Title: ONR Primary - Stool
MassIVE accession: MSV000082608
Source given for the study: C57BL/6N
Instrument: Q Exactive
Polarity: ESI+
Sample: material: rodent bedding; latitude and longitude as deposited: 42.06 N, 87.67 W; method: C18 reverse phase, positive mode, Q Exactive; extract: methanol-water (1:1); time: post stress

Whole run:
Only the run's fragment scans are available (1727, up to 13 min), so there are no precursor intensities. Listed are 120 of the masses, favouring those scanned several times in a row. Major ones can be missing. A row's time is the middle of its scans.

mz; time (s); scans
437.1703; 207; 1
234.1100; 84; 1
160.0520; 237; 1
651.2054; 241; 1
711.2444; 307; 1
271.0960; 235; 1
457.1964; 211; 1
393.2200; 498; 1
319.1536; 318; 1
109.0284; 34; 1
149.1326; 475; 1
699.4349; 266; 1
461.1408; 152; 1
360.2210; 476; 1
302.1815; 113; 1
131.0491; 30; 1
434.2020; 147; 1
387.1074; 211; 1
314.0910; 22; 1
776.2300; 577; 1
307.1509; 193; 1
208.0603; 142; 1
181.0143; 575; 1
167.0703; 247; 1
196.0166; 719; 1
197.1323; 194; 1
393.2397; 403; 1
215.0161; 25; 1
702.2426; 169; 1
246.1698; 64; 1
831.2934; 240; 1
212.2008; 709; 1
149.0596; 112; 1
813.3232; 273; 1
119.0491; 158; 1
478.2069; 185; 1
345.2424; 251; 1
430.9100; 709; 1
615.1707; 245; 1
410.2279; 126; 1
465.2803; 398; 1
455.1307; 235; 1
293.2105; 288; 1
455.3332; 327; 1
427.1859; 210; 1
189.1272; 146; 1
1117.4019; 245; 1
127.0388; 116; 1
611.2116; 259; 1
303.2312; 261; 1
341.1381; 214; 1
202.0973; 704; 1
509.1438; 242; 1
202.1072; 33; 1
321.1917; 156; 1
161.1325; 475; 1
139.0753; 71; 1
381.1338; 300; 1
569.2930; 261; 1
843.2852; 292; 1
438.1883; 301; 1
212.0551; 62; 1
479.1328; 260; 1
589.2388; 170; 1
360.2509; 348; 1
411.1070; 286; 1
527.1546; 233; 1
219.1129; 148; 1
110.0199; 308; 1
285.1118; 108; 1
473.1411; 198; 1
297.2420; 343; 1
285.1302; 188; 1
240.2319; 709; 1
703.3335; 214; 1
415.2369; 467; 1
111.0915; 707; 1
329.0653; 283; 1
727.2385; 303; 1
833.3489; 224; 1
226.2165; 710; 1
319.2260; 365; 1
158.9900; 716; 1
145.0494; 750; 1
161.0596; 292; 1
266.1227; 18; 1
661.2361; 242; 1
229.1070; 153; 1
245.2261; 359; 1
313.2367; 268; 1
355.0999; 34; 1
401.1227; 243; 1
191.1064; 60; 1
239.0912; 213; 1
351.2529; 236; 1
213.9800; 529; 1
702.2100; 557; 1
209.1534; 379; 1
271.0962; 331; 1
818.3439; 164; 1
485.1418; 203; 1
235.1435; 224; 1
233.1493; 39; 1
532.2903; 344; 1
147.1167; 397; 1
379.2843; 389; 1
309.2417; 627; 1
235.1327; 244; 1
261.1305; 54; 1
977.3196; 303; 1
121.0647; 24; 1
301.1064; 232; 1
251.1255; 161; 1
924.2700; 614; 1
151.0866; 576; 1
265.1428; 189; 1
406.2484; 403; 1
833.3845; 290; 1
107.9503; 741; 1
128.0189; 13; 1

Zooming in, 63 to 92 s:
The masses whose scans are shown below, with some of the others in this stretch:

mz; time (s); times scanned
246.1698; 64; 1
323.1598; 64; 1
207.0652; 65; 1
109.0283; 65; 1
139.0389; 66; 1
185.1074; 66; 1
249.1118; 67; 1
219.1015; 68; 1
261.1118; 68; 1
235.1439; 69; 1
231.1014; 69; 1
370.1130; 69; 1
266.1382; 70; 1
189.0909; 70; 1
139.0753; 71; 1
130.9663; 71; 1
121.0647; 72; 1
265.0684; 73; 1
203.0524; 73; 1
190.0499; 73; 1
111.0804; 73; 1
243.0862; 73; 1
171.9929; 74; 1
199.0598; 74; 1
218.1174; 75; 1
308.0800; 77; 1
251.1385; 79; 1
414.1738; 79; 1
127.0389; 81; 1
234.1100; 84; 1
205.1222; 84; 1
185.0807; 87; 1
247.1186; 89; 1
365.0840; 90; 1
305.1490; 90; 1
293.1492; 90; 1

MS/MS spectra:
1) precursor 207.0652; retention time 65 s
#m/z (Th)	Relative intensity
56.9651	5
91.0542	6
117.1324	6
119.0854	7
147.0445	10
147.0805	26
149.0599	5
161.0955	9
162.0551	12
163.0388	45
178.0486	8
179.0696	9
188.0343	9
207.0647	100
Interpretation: Tentative composition C11H11O4+.
Peaks: 91.0542 C7H7+; 119.0854 C9H11+ (loss of C2O4); 147.0445 C9H7O2+ (loss of C2H4O2); 149.0599 C9H9O2+ (loss of C2H2O2); 163.0388 C9H7O3+ (loss of C2H4O); 179.0696 C10H11O3+ (loss of CO); 207.0647 C11H11O4+ (precursor)

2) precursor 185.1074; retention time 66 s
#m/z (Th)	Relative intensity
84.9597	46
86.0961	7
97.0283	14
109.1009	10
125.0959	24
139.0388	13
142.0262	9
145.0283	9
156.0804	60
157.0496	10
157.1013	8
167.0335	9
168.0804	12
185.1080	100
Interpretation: Tentative composition C12H13N2+.

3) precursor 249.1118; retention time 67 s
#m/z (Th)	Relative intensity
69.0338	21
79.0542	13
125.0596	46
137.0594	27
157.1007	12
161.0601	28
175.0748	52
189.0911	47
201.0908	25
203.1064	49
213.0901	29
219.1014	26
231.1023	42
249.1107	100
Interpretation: Ion formula C14H17O4+; adduct and structure open.
Peaks: 69.0338 C4H5O+; 79.0542 C6H7+; 125.0596 C7H9O2+; 137.0594 C8H9O2+; 157.1007 C12H13+ (loss of C2H4O4); 161.0601 C10H9O2+ (loss of C4H8O2); 175.0748 C11H11O2+ (loss of C3H6O2); 189.0911 C12H13O2+ (loss of C2H4O2); 201.0908 C13H13O2+ (loss of CH4O2); 203.1064 C13H15O2+ (loss of CH2O2); 213.0901 C14H13O2+ (loss of 2 H2O); 219.1014 C13H15O3+ (loss of CH2O); 231.1023 C14H15O3+ (loss of H2O); 249.1107 C14H17O4+ (precursor)

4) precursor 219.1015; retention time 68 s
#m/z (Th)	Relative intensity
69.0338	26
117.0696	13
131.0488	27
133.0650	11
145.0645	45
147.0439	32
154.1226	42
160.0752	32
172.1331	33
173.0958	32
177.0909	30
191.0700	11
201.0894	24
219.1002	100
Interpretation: Ion C13H15O3+, likely [M+H]+ of C13H14O3; structure open.
Peaks: 69.0338 C4H5O+; 117.0696 C9H9+; 131.0488 C9H7O+ (loss of C4H8O2); 133.0650 C9H9O+ (loss of C4H6O2); 145.0645 C10H9O+ (loss of C3H6O2); 147.0439 C9H7O2+ (loss of C4H8O); 173.0958 C12H13O+ (loss of CH2O2); 177.0909 C11H13O2+ (loss of C2H2O); 191.0700 C11H11O3+ (loss of C2H4); 219.1002 C13H15O3+ (precursor)
Ranked candidates for C13H14O3 [M+H]+: Eupatoriochromene, CC(=O)c1cc2c(cc1O)OC(C)(C)C=C2: 0.22; CC(=O)c1ccc2c(c1O)C=CC(C)(C)O2: 0.03; none of these: 0.75

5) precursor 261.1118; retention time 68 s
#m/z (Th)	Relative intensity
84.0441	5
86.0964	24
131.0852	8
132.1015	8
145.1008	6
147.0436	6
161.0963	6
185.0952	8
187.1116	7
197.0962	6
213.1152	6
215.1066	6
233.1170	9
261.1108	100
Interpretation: Precursor loses CO to 233.1170, CH2O2 to 215.1066, CH2O2 + H2O to 197.0962, C2H2O3 to 187.1116. By mass alone: 145.1008 C11H13+, 132.1015 C6H14NO2+, 131.0852 C10H11+, 86.0964 C5H12N+, 84.0441 C4H6NO+. Often a marker: 86.0964 (leucine or isoleucine immonium), 84.0441 (glutamate or glutamine fragment); isomers are possible.

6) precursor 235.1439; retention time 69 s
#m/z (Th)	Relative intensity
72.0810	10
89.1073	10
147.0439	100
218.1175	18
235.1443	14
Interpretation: C13H18N2O2, [M+H]+: Coumaroyl putrescin or an isomer (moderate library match). N(CCCCN)C(=O)C=Cc1ccc(O)cc1.
Peaks: 89.1073 C4H13N2+; 147.0439 C9H7O2+ (loss of C4H12N2); 218.1175 C13H16NO2+ (loss of NH3); 235.1443 C13H19N2O2+ (precursor)

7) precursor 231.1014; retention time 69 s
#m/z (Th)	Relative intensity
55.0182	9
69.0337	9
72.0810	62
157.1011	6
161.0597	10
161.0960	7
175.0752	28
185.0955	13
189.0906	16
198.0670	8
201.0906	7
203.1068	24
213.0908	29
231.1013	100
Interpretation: Ion formula C14H15O3+; adduct and structure open.
Peaks: 55.0182 C3H3O+; 69.0337 C4H5O+; 157.1011 C12H13+ (loss of C2H2O3); 161.0597 C10H9O2+ (loss of C4H6O); 161.0960 C11H13O+ (loss of C3H2O2); 175.0752 C11H11O2+ (loss of C3H4O); 185.0955 C13H13O+ (loss of CH2O2); 189.0906 C12H13O2+ (loss of C2H2O); 198.0670 C13H10O2+•; 201.0906 C13H13O2+ (loss of CH2O); 203.1068 C13H15O2+ (loss of CO); 213.0908 C14H13O2+ (loss of H2O); 231.1013 C14H15O3+ (precursor)

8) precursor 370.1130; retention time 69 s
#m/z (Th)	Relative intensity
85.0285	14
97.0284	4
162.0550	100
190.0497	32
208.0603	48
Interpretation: Ion formula C16H20NO9+; adduct and structure open.
Peaks: 85.0285 C4H5O2+; 97.0284 C5H5O2+; 162.0550 C9H8NO2+; 190.0497 C10H8NO3+; 208.0603 C10H10NO4+

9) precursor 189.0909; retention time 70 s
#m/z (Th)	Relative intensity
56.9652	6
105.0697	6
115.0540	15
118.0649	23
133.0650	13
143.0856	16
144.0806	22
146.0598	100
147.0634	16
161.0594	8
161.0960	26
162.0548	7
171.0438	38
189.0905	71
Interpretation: Tentative composition C12H13O2+. Much of the strong signal is not assigned to this ion.

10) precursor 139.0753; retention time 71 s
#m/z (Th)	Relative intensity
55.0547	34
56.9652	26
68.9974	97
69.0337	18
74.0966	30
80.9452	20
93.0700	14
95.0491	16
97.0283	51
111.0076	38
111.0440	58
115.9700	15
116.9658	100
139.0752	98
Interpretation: Ion formula C8H11O2+; adduct and structure open.
Peaks: 55.0547 C4H7+ (loss of C4H4O2); 68.9974 C3HO2+ (loss of C5H10); 69.0337 C4H5O+ (loss of C4H6O); 93.0700 C7H9+ (loss of CH2O2); 95.0491 C6H7O+ (loss of C2H4O); 97.0283 C5H5O2+ (loss of C3H6); 111.0440 C6H7O2+ (loss of C2H4); 139.0752 C8H11O2+ (precursor)

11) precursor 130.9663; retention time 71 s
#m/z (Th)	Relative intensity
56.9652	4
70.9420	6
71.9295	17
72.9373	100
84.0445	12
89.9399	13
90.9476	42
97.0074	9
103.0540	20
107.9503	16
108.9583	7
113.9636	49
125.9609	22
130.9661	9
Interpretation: Reads as inorganic or metal-containing ion.

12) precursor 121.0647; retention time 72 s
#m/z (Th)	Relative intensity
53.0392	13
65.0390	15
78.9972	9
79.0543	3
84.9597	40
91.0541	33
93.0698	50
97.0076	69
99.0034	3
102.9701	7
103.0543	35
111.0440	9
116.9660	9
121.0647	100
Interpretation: Ion formula C8H9O+; adduct and structure open. A better scan would help confirm this.
Peaks: 53.0392 C4H5+ (loss of C4H4O); 65.0390 C5H5+ (loss of C3H4O); 79.0543 C6H7+ (loss of C2H2O); 91.0541 C7H7+ (loss of CH2O); 93.0698 C7H9+ (loss of CO); 103.0543 C8H7+ (loss of H2O); 121.0647 C8H9O+ (precursor)

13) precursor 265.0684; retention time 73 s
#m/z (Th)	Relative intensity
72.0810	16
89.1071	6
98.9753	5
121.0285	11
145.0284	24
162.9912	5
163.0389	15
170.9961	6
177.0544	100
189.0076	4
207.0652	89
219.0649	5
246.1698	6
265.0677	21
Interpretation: Ion C11H14NaO6+, likely [M+Na]+ of C11H14O6; structure open. Likely class: Organooxygen compounds. This ion alone may not settle the call.
Peaks: 121.0285 C7H5O2+; 145.0284 C9H5O2+; 163.0389 C9H7O3+; 177.0544 C10H9O3+; 207.0652 C11H11O4+; 265.0677 C11H14NaO6+ (precursor)

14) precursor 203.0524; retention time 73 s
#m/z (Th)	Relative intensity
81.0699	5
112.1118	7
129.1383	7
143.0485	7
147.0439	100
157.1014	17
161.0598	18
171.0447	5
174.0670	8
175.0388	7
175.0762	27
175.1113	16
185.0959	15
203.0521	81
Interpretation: Not annotated.

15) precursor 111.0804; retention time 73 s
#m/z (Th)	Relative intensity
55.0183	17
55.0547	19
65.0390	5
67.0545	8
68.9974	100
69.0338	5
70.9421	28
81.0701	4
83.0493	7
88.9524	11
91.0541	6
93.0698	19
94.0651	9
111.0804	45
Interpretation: Ion formula C7H11O+; adduct and structure open. May be an in-source fragment. Much of the strong signal is not assigned to this ion.

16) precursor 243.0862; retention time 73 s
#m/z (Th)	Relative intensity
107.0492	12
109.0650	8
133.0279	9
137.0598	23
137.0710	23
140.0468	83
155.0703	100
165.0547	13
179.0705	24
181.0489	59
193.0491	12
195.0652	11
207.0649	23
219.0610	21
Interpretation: Elutes with scan 13, and together they fit one molecule, C11H14O6, as [M+Na]+ there and [M+H]+ here. The ion is then C11H15O6+.
Peaks: 107.0492 C7H7O+; 109.0650 C7H9O+; 133.0279 C8H5O2+; 137.0598 C8H9O2+; 140.0468 C7H8O3+•; 155.0703 C8H11O3+ (loss of C3H4O3); 165.0547 C9H9O3+ (loss of C2H6O3); 179.0705 C10H11O3+ (loss of CH2O2 + H2O); 181.0489 C9H9O4+ (loss of C2H6O2); 193.0491 C10H9O4+; 195.0652 C10H11O4+ (loss of CH4O2); 207.0649 C11H11O4+ (loss of 2 H2O)
Ranked candidates for C11H14O6 [M+H]+: 2,3-dihydroxy-1-(4-hydroxy-3,5-dimethoxyphenyl)propan-1-one, COc1cc(C(=O)C(O)CO)cc(OC)c1O: 0.48; methyl 2-hydroxy-2-(4-hydroxy-3,5-dimethoxyphenyl)acetate, COC(=O)C(O)c1cc(OC)c(O)c(OC)c1: 0.04; none of these: 0.48

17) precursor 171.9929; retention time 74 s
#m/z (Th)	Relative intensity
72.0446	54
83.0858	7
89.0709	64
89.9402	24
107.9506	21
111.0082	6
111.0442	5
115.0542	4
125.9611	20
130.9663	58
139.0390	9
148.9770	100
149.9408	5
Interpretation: Reads as inorganic or metal-containing ion.

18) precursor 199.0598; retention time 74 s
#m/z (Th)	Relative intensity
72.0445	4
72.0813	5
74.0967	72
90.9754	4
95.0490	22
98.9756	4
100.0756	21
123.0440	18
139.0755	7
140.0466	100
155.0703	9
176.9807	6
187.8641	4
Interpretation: Tentatively Syringic acid, COc1cc(C(=O)O)cc(OC)c1O (C9H10O5, [M+H]+).
Peaks: 95.0490 C6H7O+; 123.0440 C7H7O2+ (loss of C2H4O3); 140.0466 C7H8O3+•; 155.0703 C8H11O3+ (loss of CO2)
Ranked candidates for C9H10O5 [M+H]+: Syringic acid, COc1cc(C(=O)O)cc(OC)c1O: 0.57; 3-Hydroxy-4,5-dimethoxybenzoic acid, COc1cc(C(=O)O)cc(O)c1OC: 0.05; none of these: 0.38

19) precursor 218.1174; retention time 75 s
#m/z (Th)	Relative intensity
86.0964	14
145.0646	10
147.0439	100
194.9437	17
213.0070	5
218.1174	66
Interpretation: Tentative composition C13H16NO2+.
Peaks: 86.0964 C5H12N+; 145.0646 C10H9O+ (loss of C3H7NO); 147.0439 C9H7O2+ (loss of C4H9N); 218.1174 C13H16NO2+ (precursor)

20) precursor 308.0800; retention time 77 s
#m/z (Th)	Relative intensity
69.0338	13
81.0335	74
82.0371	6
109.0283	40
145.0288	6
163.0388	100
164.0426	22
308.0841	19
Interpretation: By mass alone: 109.0283 C6H5O2+, 81.0335 C5H5O+, 69.0338 C4H5O+.

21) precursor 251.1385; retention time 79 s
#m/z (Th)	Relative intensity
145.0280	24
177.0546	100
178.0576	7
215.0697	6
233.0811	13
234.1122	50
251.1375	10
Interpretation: Tentatively COc1cc(C=CC(=O)NCCCN)ccc1O (C13H18N2O3, [M+H]+).
Peaks: 177.0546 C10H9O3+ (loss of C3H10N2); 234.1122 C13H16NO3+ (loss of NH3); 251.1375 C13H19N2O3+ (precursor)
Ranked candidates for C13H18N2O3 [M+H]+: COc1cc(C=CC(=O)NCCCN)ccc1O: 0.51; COc1ccc(C=CC(=O)NCCCN)cc1O (in silico): 0.05; none of these: 0.44

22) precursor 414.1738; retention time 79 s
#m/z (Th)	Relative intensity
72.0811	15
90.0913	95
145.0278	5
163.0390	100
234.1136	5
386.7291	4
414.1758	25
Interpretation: Ion C19H28NO9+, likely [M+H]+ of C19H27NO9; structure open.
Peaks: 72.0811 C4H10N+; 90.0913 C4H12NO+; 145.0278 C9H5O2+; 163.0390 C9H7O3+; 414.1758 C19H28NO9+ (precursor)

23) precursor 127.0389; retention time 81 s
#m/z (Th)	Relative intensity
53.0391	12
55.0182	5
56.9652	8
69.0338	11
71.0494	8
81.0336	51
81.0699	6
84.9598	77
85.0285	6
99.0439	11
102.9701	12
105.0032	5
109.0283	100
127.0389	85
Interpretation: Ion formula C6H7O3+; adduct and structure open.
Peaks: 53.0391 C4H5+ (loss of C2H2O3); 55.0182 C3H3O+ (loss of C3H4O2); 69.0338 C4H5O+ (loss of C2H2O2); 71.0494 C4H7O+ (loss of C2O2); 81.0336 C5H5O+ (loss of CH2O2); 85.0285 C4H5O2+ (loss of C2H2O); 99.0439 C5H7O2+ (loss of CO); 109.0283 C6H5O2+ (loss of H2O); 127.0389 C6H7O3+ (precursor)

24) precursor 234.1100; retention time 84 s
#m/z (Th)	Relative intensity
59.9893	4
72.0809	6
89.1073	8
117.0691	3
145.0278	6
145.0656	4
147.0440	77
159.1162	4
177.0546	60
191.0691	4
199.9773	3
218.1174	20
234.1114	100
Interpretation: Tentative composition C11H17NNaO3+. A better scan would help confirm this.

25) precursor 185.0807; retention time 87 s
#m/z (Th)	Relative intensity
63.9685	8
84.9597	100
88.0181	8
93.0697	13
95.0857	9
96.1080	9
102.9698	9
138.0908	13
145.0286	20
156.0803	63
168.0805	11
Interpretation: Ion formula C9H13O4+; adduct and structure open. A better scan would help confirm this.

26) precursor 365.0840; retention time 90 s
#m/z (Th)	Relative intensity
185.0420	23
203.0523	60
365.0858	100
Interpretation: Tentative composition C15H18NaO9+. This ion alone may not settle the call.
Peaks: 185.0420 C6H10NaO5+; 203.0523 C6H12NaO6+; 365.0858 C15H18NaO9+ (precursor)

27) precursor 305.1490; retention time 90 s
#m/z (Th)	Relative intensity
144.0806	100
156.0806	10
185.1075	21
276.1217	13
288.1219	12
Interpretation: Ion formula C16H21N2O4+; adduct and structure open.
Peaks: 144.0806 C10H10N+; 156.0806 C11H10N+; 185.1075 C12H13N2+; 288.1219 C16H18NO4+ (loss of NH3)
Ranked candidates: NCCc1cn(C2OC(CO)C(O)C(O)C2O)c2ccccc12 as [M+H-H2O]+: 0.21; OCC1OC(n2c3c(c4ccccc42)CCNC3)C(O)C1O as [M+H]+ (in silico): 0.09; none of these: 0.70

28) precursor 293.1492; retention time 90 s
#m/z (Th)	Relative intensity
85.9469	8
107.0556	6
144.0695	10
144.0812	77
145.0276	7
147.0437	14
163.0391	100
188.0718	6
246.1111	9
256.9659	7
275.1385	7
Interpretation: Tentative composition C15H21N2O4+.
Peaks: 144.0812 C10H10N+; 145.0276 C9H5O2+; 147.0437 C9H7O2+; 163.0391 C9H7O3+; 275.1385 C15H19N2O3+ (loss of H2O)

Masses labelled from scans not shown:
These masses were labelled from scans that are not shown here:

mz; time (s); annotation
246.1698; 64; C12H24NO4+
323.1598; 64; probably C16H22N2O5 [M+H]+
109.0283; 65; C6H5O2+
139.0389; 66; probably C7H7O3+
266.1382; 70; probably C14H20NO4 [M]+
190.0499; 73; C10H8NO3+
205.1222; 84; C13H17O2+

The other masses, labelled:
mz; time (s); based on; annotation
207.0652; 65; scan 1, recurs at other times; tentatively C11H11O4+ (perhaps background, or a peak's tail)
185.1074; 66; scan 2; tentatively C12H13N2+
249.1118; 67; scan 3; C14H17O4+
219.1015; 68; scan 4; probably C13H14O3 [M+H]+
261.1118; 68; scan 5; unassigned
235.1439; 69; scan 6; tentatively Coumaroyl putrescin or an isomer, C13H18N2O2 [M+H]+
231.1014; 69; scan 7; C14H15O3+
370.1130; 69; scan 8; C16H20NO9+
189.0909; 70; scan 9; tentatively C12H13O2+ (the spectrum may be mixed)
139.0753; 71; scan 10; C8H11O2+
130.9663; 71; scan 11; probably an inorganic or metal-containing ion
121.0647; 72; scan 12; probably C8H9O+
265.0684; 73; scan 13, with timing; probably [M+Na]+ of the molecule that gives 243.0862 (C11H14O6)
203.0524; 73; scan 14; unassigned
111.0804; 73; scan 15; probably C7H11O+ (the spectrum may be mixed)
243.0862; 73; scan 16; probably C11H14O6 [M+H]+
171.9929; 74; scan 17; probably an inorganic or metal-containing ion
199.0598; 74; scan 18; tentatively Syringic acid, C9H10O5 [M+H]+
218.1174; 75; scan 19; tentatively C13H16NO2+
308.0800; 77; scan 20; unassigned
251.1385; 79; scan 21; tentatively COc1cc(C=CC(=O)NCCCN)ccc1O, C13H18N2O3 [M+H]+
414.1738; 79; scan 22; probably C19H27NO9 [M+H]+
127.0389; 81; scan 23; C6H7O3+
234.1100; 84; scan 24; tentatively C11H17NNaO3+
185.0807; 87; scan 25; probably C9H13O4+
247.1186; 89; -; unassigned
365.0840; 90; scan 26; tentatively C15H18NaO9+
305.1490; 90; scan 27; C16H21N2O4+
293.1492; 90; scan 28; tentatively C15H21N2O4+

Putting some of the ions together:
- At 73 s, 2 masses probably come from one molecule, C11H14O6: 243.0862 [M+H]+ and 265.0684 [M+Na]+.